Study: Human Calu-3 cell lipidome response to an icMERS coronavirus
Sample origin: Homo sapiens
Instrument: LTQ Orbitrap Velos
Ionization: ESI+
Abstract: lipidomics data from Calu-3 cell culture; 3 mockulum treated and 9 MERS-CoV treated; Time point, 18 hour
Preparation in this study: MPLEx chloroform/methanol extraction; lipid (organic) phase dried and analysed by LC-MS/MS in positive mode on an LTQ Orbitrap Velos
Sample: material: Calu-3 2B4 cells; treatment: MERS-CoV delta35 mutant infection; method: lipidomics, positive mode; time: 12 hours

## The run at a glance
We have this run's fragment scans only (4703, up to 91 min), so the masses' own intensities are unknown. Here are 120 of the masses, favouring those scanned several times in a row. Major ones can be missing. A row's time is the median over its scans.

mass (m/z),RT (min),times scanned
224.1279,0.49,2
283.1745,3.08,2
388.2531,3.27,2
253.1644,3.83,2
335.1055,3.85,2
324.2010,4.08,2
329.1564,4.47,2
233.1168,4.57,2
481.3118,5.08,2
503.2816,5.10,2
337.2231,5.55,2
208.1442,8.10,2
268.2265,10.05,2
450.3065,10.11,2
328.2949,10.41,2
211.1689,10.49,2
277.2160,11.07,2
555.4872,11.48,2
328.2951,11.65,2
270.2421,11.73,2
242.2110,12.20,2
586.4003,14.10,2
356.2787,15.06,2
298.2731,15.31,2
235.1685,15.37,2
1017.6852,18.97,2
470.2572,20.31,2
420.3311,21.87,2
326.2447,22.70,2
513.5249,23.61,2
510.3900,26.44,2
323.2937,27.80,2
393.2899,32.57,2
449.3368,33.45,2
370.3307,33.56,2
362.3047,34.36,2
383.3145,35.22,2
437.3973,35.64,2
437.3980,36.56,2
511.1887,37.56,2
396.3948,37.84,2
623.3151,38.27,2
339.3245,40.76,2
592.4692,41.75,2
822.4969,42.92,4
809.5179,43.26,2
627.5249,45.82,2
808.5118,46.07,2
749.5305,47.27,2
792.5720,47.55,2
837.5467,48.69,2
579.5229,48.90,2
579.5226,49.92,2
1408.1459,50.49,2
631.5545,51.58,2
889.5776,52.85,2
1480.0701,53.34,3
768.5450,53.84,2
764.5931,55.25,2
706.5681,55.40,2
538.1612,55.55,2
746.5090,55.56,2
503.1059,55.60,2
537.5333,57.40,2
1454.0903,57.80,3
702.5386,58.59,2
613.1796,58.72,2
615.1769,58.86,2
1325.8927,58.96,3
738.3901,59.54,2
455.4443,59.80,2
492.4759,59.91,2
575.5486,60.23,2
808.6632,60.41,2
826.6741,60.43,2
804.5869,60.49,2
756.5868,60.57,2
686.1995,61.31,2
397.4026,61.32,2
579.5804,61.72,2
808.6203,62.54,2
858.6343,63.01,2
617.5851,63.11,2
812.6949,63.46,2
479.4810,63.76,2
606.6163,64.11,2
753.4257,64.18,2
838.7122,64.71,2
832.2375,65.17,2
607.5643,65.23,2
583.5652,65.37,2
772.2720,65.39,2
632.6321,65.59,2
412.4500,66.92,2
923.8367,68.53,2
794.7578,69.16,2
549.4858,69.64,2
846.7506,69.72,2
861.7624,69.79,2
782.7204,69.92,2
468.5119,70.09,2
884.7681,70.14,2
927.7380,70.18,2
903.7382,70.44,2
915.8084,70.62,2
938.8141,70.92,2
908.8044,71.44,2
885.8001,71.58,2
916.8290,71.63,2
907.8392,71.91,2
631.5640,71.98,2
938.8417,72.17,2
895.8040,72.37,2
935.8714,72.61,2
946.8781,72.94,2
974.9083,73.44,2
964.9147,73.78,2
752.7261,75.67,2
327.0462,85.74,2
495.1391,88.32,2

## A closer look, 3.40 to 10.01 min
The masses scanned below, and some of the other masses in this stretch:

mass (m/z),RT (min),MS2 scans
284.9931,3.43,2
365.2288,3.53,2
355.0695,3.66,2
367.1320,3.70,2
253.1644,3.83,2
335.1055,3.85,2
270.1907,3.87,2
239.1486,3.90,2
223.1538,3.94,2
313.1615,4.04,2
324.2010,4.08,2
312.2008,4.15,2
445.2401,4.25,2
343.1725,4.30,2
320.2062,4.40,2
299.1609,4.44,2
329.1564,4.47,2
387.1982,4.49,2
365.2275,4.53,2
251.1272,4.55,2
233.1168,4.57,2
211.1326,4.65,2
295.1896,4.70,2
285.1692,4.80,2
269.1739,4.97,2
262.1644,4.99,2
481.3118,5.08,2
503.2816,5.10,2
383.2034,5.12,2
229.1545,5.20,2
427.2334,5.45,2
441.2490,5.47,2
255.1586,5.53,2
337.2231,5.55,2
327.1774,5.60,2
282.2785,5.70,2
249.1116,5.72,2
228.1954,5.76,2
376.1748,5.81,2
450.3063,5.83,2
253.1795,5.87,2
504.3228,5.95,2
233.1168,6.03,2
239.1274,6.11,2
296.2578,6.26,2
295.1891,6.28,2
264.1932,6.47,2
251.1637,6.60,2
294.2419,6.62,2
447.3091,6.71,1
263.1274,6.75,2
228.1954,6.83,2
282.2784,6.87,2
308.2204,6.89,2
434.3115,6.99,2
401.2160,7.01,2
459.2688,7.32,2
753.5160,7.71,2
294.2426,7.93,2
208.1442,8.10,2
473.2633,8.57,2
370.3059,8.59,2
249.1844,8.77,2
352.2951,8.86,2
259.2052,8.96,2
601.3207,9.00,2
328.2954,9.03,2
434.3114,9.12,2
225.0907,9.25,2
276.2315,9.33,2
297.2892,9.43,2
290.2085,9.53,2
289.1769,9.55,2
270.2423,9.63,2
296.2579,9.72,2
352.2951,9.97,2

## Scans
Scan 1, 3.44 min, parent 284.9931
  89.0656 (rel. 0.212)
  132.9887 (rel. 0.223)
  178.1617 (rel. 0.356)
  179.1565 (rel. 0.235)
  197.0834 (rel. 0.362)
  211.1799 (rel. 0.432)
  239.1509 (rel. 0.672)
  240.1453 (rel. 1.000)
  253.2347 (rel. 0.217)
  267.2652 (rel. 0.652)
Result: Formula: undetermined. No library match.

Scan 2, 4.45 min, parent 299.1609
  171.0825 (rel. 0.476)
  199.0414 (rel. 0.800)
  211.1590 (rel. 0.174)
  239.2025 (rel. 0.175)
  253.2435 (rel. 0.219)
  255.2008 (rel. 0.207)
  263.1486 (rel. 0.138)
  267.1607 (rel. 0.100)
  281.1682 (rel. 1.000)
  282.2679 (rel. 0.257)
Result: Best ion formula, uncertain: C17H24NaO3+. Another ion of the same compound would help confirm this. Some main peaks are unassigned, so the spectrum may be mixed.

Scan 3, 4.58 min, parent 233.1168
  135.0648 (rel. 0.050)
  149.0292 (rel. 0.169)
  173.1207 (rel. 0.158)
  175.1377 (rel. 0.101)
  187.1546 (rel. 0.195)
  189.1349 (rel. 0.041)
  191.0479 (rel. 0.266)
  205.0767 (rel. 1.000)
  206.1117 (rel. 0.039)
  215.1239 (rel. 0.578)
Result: The ion is C14H17O3+. This scan alone may not settle the call. Some main peaks are unassigned, so the spectrum may be mixed.

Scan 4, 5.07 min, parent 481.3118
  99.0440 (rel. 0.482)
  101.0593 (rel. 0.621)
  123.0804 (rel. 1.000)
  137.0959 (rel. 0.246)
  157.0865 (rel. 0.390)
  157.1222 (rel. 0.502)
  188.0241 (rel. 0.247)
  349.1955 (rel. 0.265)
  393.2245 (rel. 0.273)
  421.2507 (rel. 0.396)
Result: Low-mass fragments fit 157.1222 C9H17O2+, 157.0865 C8H13O3+, 123.0804 C8H11O+, 99.0440 C5H7O2+. Candidate ion formulas, none certain: C25H46NaO7+, score 0.27. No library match.

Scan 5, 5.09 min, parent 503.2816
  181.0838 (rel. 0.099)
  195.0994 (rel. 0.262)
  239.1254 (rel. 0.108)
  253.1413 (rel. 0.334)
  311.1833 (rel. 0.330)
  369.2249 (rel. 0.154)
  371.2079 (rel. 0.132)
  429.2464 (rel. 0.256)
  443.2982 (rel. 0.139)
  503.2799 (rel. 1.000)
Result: Candidate ion formulas, none certain: C23H44NaO10+, score 0.16. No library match.

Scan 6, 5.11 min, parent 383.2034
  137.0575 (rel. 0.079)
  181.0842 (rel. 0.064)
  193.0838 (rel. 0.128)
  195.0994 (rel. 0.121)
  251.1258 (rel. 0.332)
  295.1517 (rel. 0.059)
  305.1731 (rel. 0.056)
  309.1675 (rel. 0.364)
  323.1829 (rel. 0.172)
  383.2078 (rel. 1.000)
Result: Losses from the precursor: C2H4O2 to 323.1829. Candidate ion formulas, none certain: C18H32NaO7+, score 0.23. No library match.

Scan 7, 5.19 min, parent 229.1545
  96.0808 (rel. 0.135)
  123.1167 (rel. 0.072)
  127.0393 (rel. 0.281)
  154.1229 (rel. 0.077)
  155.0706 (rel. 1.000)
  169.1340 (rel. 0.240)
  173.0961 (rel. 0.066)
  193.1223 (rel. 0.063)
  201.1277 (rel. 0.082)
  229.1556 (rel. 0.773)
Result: Best ion formula, uncertain: C11H21N2O3+. This scan alone may not settle the call.
Peak assignments:
- 229.1556 precursor
- 169.1340 C9H17N2O+ (loss of C2H4O2)
- 155.0706 C8H11O3+ (loss of C3H10N2)
- 154.1229 C9H16NO+ (loss of C2H5NO2)
- 127.0393 C6H7O3+
- 123.1167 C9H15+
- 96.0808 C6H10N+

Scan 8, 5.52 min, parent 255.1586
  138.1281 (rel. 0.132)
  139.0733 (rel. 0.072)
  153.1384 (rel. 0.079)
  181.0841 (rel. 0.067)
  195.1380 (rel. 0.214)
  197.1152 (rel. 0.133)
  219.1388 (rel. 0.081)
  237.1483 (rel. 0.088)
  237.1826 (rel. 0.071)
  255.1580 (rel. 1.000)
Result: Best ion formula, uncertain: C14H23O4+. This scan alone may not settle the call.

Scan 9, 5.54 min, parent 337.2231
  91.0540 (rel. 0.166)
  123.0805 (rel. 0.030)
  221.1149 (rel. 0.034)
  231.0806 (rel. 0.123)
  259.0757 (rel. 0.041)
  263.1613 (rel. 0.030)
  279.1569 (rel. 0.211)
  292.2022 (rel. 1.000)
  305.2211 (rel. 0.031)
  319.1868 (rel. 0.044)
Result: Losses from the precursor: CH3NO to 292.2022. Candidate ion formulas, none certain: C17H29N4O3+, score 0.71. Top candidate: [M+H]+ of C17H28N4O3. Under C17H29N4O3+: assigned product ions: 292.2022 C16H26N3O2+, 91.0540 C7H7+. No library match.

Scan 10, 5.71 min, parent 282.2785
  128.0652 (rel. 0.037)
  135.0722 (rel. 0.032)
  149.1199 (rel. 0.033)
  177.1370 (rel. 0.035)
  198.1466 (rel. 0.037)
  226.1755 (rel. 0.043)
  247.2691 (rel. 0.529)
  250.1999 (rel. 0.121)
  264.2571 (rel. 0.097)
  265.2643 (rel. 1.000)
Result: Best ion formula, uncertain: C18H36NO+. Some main peaks are unassigned, so the spectrum may be mixed.

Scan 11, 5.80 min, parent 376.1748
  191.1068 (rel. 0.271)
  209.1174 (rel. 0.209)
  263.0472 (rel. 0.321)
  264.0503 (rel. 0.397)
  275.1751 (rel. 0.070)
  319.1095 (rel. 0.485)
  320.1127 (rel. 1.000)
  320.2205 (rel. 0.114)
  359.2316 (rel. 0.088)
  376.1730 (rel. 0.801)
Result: Best ion formula, uncertain: C20H26NO6+. This scan alone may not settle the call.
Peak assignments:
- 376.1730 precursor
- 320.1127 C16H18NO6+ (loss of C4H8)
- 264.0503 C12H10NO6+
- 209.1174 C12H17O3+
- 191.1068 C12H15O2+

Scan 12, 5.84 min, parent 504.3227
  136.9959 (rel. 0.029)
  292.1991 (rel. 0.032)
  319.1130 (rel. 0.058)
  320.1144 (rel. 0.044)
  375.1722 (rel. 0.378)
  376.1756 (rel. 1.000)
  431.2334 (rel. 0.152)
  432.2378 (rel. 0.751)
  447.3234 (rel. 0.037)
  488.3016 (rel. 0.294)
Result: Best ion formula, uncertain: C29H47NO4P+. Another ion of the same compound would help confirm this. Some main peaks are unassigned, so the spectrum may be mixed.

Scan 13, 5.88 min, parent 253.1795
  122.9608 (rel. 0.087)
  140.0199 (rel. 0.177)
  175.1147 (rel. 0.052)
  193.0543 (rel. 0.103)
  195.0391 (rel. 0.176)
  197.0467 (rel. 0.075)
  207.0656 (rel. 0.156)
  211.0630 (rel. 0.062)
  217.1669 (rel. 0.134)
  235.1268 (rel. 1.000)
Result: The ion is C15H25O3+. This scan alone may not settle the call. Some main peaks are unassigned, so the spectrum may be mixed.

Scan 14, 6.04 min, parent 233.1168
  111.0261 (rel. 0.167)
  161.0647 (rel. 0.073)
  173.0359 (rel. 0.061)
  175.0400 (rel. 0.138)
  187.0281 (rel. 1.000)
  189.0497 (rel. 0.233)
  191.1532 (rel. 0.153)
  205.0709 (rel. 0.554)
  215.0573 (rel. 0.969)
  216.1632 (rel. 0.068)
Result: The ion is C14H17O3+. This scan alone may not settle the call. Some main peaks are unassigned, so the spectrum may be mixed.

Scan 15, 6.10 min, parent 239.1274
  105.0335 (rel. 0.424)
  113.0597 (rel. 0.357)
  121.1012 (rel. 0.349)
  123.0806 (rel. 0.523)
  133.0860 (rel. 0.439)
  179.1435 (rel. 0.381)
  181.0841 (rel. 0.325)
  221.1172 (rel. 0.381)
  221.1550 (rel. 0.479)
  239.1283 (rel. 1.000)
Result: Likely formula C13H18O4 ([M+H]+, ion C13H19O4+).
Peak assignments:
- 239.1283 precursor
- 221.1172 C13H17O3+ (loss of H2O)
- 133.0860 C6H13O3+
- 123.0806 C8H11O+
- 121.1012 C9H13+
- 113.0597 C6H9O2+
- 105.0335 C7H5O+

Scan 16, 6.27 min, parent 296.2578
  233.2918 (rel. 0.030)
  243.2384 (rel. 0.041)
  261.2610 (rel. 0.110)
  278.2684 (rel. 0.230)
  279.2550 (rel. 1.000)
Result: The ion is C18H34NO2+. This scan alone may not settle the call.

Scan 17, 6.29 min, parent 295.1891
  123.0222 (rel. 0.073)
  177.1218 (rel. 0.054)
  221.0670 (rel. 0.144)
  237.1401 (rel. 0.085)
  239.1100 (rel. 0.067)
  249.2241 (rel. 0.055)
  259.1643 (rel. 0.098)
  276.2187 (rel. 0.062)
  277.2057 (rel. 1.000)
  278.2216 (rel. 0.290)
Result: Best ion formula, uncertain: C17H27O4+. This scan alone may not settle the call. Some main peaks are unassigned, so the spectrum may be mixed.

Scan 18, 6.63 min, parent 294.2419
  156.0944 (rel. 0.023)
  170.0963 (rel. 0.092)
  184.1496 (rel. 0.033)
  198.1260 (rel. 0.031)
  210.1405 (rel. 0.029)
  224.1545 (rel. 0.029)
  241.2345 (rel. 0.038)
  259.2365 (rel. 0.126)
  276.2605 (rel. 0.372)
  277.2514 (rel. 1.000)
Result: The ion is C18H32NO2+. This scan alone may not settle the call. Some main peaks are unassigned, so the spectrum may be mixed.

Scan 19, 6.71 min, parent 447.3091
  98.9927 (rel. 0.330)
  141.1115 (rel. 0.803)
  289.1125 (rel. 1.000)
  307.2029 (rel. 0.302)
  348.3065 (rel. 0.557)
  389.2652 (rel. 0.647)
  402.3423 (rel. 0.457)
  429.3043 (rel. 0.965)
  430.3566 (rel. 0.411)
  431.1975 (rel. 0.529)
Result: Best ion formula, uncertain: C27H43O5+. Some main peaks are unassigned, so the spectrum may be mixed.

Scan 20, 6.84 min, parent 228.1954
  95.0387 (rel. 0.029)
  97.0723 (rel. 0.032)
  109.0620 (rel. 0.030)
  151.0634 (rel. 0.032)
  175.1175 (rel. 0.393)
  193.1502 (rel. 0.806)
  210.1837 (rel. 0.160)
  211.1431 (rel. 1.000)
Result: Best ion formula, uncertain: C13H26NO2+. This scan alone may not settle the call. Some main peaks are unassigned, so the spectrum may be mixed.

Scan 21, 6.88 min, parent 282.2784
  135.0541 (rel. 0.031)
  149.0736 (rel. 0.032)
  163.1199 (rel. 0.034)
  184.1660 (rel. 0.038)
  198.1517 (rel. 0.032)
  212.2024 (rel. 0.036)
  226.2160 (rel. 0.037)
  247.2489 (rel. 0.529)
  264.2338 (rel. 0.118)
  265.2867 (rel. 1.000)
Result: Best ion formula, uncertain: C18H36NO+. Some main peaks are unassigned, so the spectrum may be mixed.

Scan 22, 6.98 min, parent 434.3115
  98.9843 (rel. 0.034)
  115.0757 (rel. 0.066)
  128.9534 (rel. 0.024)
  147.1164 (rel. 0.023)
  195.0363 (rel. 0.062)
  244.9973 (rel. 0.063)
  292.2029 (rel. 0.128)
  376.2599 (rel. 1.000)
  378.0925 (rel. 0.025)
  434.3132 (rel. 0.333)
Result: Likely formula C23H39N5O3 ([M+H]+, ion C23H40N5O3+). This scan alone may not settle the call.
Peak assignments:
- 434.3132 precursor
- 376.2599 C21H34N3O3+ (loss of C2H6N2)
- 292.2029 C16H26N3O2+
- 115.0757 C6H11O2+

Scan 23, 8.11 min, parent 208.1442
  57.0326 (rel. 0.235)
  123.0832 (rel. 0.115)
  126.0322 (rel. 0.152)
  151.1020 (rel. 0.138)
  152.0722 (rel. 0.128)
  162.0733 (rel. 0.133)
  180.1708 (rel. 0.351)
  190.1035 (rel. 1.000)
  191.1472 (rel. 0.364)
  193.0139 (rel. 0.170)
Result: The ion is C11H18N3O+. This scan alone may not settle the call. Some main peaks are unassigned, so the spectrum may be mixed.

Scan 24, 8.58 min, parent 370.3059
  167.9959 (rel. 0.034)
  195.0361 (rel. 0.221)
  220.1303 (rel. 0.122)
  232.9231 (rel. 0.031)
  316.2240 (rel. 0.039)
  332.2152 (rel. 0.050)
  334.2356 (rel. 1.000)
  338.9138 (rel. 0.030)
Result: Best ion formula, uncertain: C20H40N3O3+. This scan alone may not settle the call. Some main peaks are unassigned, so the spectrum may be mixed.

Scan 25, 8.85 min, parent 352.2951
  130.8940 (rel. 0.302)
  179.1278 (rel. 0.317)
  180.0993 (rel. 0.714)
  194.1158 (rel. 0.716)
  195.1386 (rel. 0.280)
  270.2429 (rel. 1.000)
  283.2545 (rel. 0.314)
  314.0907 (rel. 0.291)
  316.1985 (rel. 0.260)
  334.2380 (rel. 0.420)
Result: Best ion formula, uncertain: C20H38N3O2+. This scan alone may not settle the call.

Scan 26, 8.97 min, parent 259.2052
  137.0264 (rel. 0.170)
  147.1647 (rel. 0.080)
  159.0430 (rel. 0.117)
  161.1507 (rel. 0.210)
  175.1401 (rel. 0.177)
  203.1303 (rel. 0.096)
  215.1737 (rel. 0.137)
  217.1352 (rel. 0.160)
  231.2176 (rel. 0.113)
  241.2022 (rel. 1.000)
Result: The ion is C18H27O+. This scan alone may not settle the call. Some main peaks are unassigned, so the spectrum may be mixed.

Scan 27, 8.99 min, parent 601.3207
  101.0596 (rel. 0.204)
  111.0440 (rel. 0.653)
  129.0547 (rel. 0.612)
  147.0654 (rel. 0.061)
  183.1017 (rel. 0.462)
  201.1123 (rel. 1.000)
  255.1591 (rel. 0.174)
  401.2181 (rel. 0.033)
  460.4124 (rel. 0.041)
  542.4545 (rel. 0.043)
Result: [M+H]+ of C30H48O12, probably (AA-BD)3 cyclic, O=C1CCCCC(=O)OCCCCOC(=O)CCCCC(=O)OCCCCOC(=O)CCCCC(=O)OCCCCO1. Likely class: Carboxylic acids and derivatives.
Possible structures for C30H48O12 [M+H]+ (probability):
- 0.81 (AA-BD)3 cyclic, O=C1CCCCC(=O)OCCCCOC(=O)CCCCC(=O)OCCCCOC(=O)CCCCC(=O)OCCCCO1
- 0.19 not listed
Peak assignments:
- 255.1591 C14H23O4+
- 201.1123 C10H17O4+
- 183.1017 C10H15O3+
- 147.0654 C6H11O4+
- 129.0547 C6H9O3+
- 111.0440 C6H7O2+
- 101.0596 C5H9O2+

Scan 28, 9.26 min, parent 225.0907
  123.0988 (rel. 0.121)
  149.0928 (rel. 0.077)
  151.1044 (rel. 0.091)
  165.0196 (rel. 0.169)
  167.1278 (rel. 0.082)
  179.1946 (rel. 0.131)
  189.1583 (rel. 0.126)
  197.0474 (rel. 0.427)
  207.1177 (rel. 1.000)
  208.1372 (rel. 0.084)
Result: The ion is C15H13O2+. This scan alone may not settle the call. Some main peaks are unassigned, so the spectrum may be mixed.

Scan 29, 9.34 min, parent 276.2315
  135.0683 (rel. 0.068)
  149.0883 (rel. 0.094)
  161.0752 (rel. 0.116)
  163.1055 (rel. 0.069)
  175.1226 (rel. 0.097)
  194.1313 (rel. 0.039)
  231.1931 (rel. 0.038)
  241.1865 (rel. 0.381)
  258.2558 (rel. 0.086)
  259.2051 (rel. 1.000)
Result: Best ion formula, uncertain: C18H30NO+.
Peak assignments:
- 259.2051 C18H27O+ (loss of NH3)

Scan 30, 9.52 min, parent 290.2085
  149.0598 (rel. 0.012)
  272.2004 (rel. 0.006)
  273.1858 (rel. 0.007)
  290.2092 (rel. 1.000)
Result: The ion is C16H29NNaO2+. Another ion of the same compound would help confirm this.

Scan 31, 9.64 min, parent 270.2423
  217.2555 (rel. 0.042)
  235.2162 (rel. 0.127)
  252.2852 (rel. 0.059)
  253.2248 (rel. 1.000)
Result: The ion is C16H32NO2+. Some main peaks are unassigned, so the spectrum may be mixed.

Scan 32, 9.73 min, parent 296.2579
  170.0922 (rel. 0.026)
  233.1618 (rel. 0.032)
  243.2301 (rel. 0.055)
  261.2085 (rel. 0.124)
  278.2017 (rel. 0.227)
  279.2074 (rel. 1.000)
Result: Best ion formula, uncertain: C18H34NO2+. Another ion of the same compound would help confirm this. Some main peaks are unassigned, so the spectrum may be mixed.

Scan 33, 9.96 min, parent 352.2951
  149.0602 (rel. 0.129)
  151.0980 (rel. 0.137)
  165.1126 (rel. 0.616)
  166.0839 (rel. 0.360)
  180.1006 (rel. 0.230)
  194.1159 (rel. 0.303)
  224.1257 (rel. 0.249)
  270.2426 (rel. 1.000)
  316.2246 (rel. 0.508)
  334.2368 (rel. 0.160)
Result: The ion is C20H38N3O2+. This scan alone may not settle the call.

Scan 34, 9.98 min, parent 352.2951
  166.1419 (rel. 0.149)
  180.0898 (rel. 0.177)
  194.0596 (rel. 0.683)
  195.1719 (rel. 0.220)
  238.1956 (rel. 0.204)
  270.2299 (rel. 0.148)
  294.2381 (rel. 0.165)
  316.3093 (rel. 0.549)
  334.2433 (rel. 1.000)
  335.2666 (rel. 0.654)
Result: Best ion formula, uncertain: C20H38N3O2+. This scan alone may not settle the call. Some main peaks are unassigned, so the spectrum may be mixed.

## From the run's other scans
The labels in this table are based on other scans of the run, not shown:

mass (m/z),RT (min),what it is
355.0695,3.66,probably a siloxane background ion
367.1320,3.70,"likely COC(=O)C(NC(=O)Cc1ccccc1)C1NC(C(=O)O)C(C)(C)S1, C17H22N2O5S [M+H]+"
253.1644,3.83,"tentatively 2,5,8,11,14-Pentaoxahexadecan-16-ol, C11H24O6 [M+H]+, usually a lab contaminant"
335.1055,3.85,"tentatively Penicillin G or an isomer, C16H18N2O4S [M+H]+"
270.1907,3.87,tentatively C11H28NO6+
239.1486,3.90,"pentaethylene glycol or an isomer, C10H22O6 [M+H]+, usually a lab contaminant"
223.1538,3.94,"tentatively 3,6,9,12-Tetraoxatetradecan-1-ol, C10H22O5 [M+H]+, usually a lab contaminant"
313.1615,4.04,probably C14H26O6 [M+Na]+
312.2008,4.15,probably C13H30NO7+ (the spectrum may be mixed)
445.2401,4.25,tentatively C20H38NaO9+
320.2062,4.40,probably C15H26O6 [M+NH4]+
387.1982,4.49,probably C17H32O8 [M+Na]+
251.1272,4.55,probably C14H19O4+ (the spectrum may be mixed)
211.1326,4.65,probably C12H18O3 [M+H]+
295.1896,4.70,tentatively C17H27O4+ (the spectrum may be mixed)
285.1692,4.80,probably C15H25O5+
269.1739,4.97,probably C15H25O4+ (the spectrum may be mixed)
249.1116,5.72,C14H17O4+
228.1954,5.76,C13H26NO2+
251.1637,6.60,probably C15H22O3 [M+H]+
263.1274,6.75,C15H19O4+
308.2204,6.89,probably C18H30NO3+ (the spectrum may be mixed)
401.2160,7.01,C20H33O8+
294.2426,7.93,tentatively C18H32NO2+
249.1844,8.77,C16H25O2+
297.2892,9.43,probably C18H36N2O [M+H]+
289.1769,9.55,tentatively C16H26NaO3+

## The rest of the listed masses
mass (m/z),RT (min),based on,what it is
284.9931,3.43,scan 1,unknown
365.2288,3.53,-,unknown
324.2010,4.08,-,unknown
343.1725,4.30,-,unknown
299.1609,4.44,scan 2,tentatively C17H24NaO3+ (the spectrum may be mixed)
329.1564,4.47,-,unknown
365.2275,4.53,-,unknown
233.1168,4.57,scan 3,probably C14H17O3+ (the spectrum may be mixed)
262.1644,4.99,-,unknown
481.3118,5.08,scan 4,unknown
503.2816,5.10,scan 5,unknown
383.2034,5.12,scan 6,unknown
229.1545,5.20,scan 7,tentatively C11H21N2O3+
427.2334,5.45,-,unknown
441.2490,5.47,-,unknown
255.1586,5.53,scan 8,tentatively C14H23O4+
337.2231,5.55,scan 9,unknown
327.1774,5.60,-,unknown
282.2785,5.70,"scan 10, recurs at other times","tentatively C18H36NO+ (the spectrum may be mixed) (perhaps background, or a peak's tail)"
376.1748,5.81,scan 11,tentatively C20H26NO6+
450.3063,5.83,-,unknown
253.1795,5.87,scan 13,probably C15H25O3+ (the spectrum may be mixed)
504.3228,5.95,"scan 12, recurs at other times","tentatively C29H47NO4P+ (the spectrum may be mixed) (perhaps background, or a peak's tail)"
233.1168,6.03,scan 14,probably C14H17O3+ (the spectrum may be mixed)
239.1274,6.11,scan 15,probably C13H18O4 [M+H]+
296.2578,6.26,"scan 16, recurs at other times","probably C18H34NO2+ (perhaps background, or a peak's tail)"
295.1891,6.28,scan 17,tentatively C17H27O4+ (the spectrum may be mixed)
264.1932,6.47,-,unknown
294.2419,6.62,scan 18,probably C18H32NO2+ (the spectrum may be mixed)
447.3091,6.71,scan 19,tentatively C27H43O5+ (the spectrum may be mixed)
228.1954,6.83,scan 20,tentatively C13H26NO2+ (the spectrum may be mixed)
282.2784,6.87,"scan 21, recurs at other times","tentatively C18H36NO+ (the spectrum may be mixed) (perhaps background, or a peak's tail)"
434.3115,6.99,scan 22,probably C23H39N5O3 [M+H]+
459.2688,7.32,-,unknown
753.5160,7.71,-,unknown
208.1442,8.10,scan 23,probably C11H18N3O+ (the spectrum may be mixed)
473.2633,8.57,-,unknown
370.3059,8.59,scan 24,tentatively C20H40N3O3+ (the spectrum may be mixed)
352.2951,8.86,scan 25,tentatively C20H38N3O2+
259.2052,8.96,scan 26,probably C18H27O+ (the spectrum may be mixed)
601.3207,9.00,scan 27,"likely (AA-BD)3 cyclic, C30H48O12 [M+H]+, usually a lab contaminant"
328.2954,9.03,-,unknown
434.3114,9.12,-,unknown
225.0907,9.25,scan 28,probably C15H13O2+ (the spectrum may be mixed)
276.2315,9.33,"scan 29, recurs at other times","tentatively C18H30NO+ (perhaps background, or a peak's tail)"
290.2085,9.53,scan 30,probably C16H29NNaO2+
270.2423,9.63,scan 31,probably C16H32NO2+ (the spectrum may be mixed)
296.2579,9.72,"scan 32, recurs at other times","tentatively C18H34NO2+ (the spectrum may be mixed) (perhaps background, or a peak's tail)"
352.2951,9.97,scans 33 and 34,probably C20H38N3O2+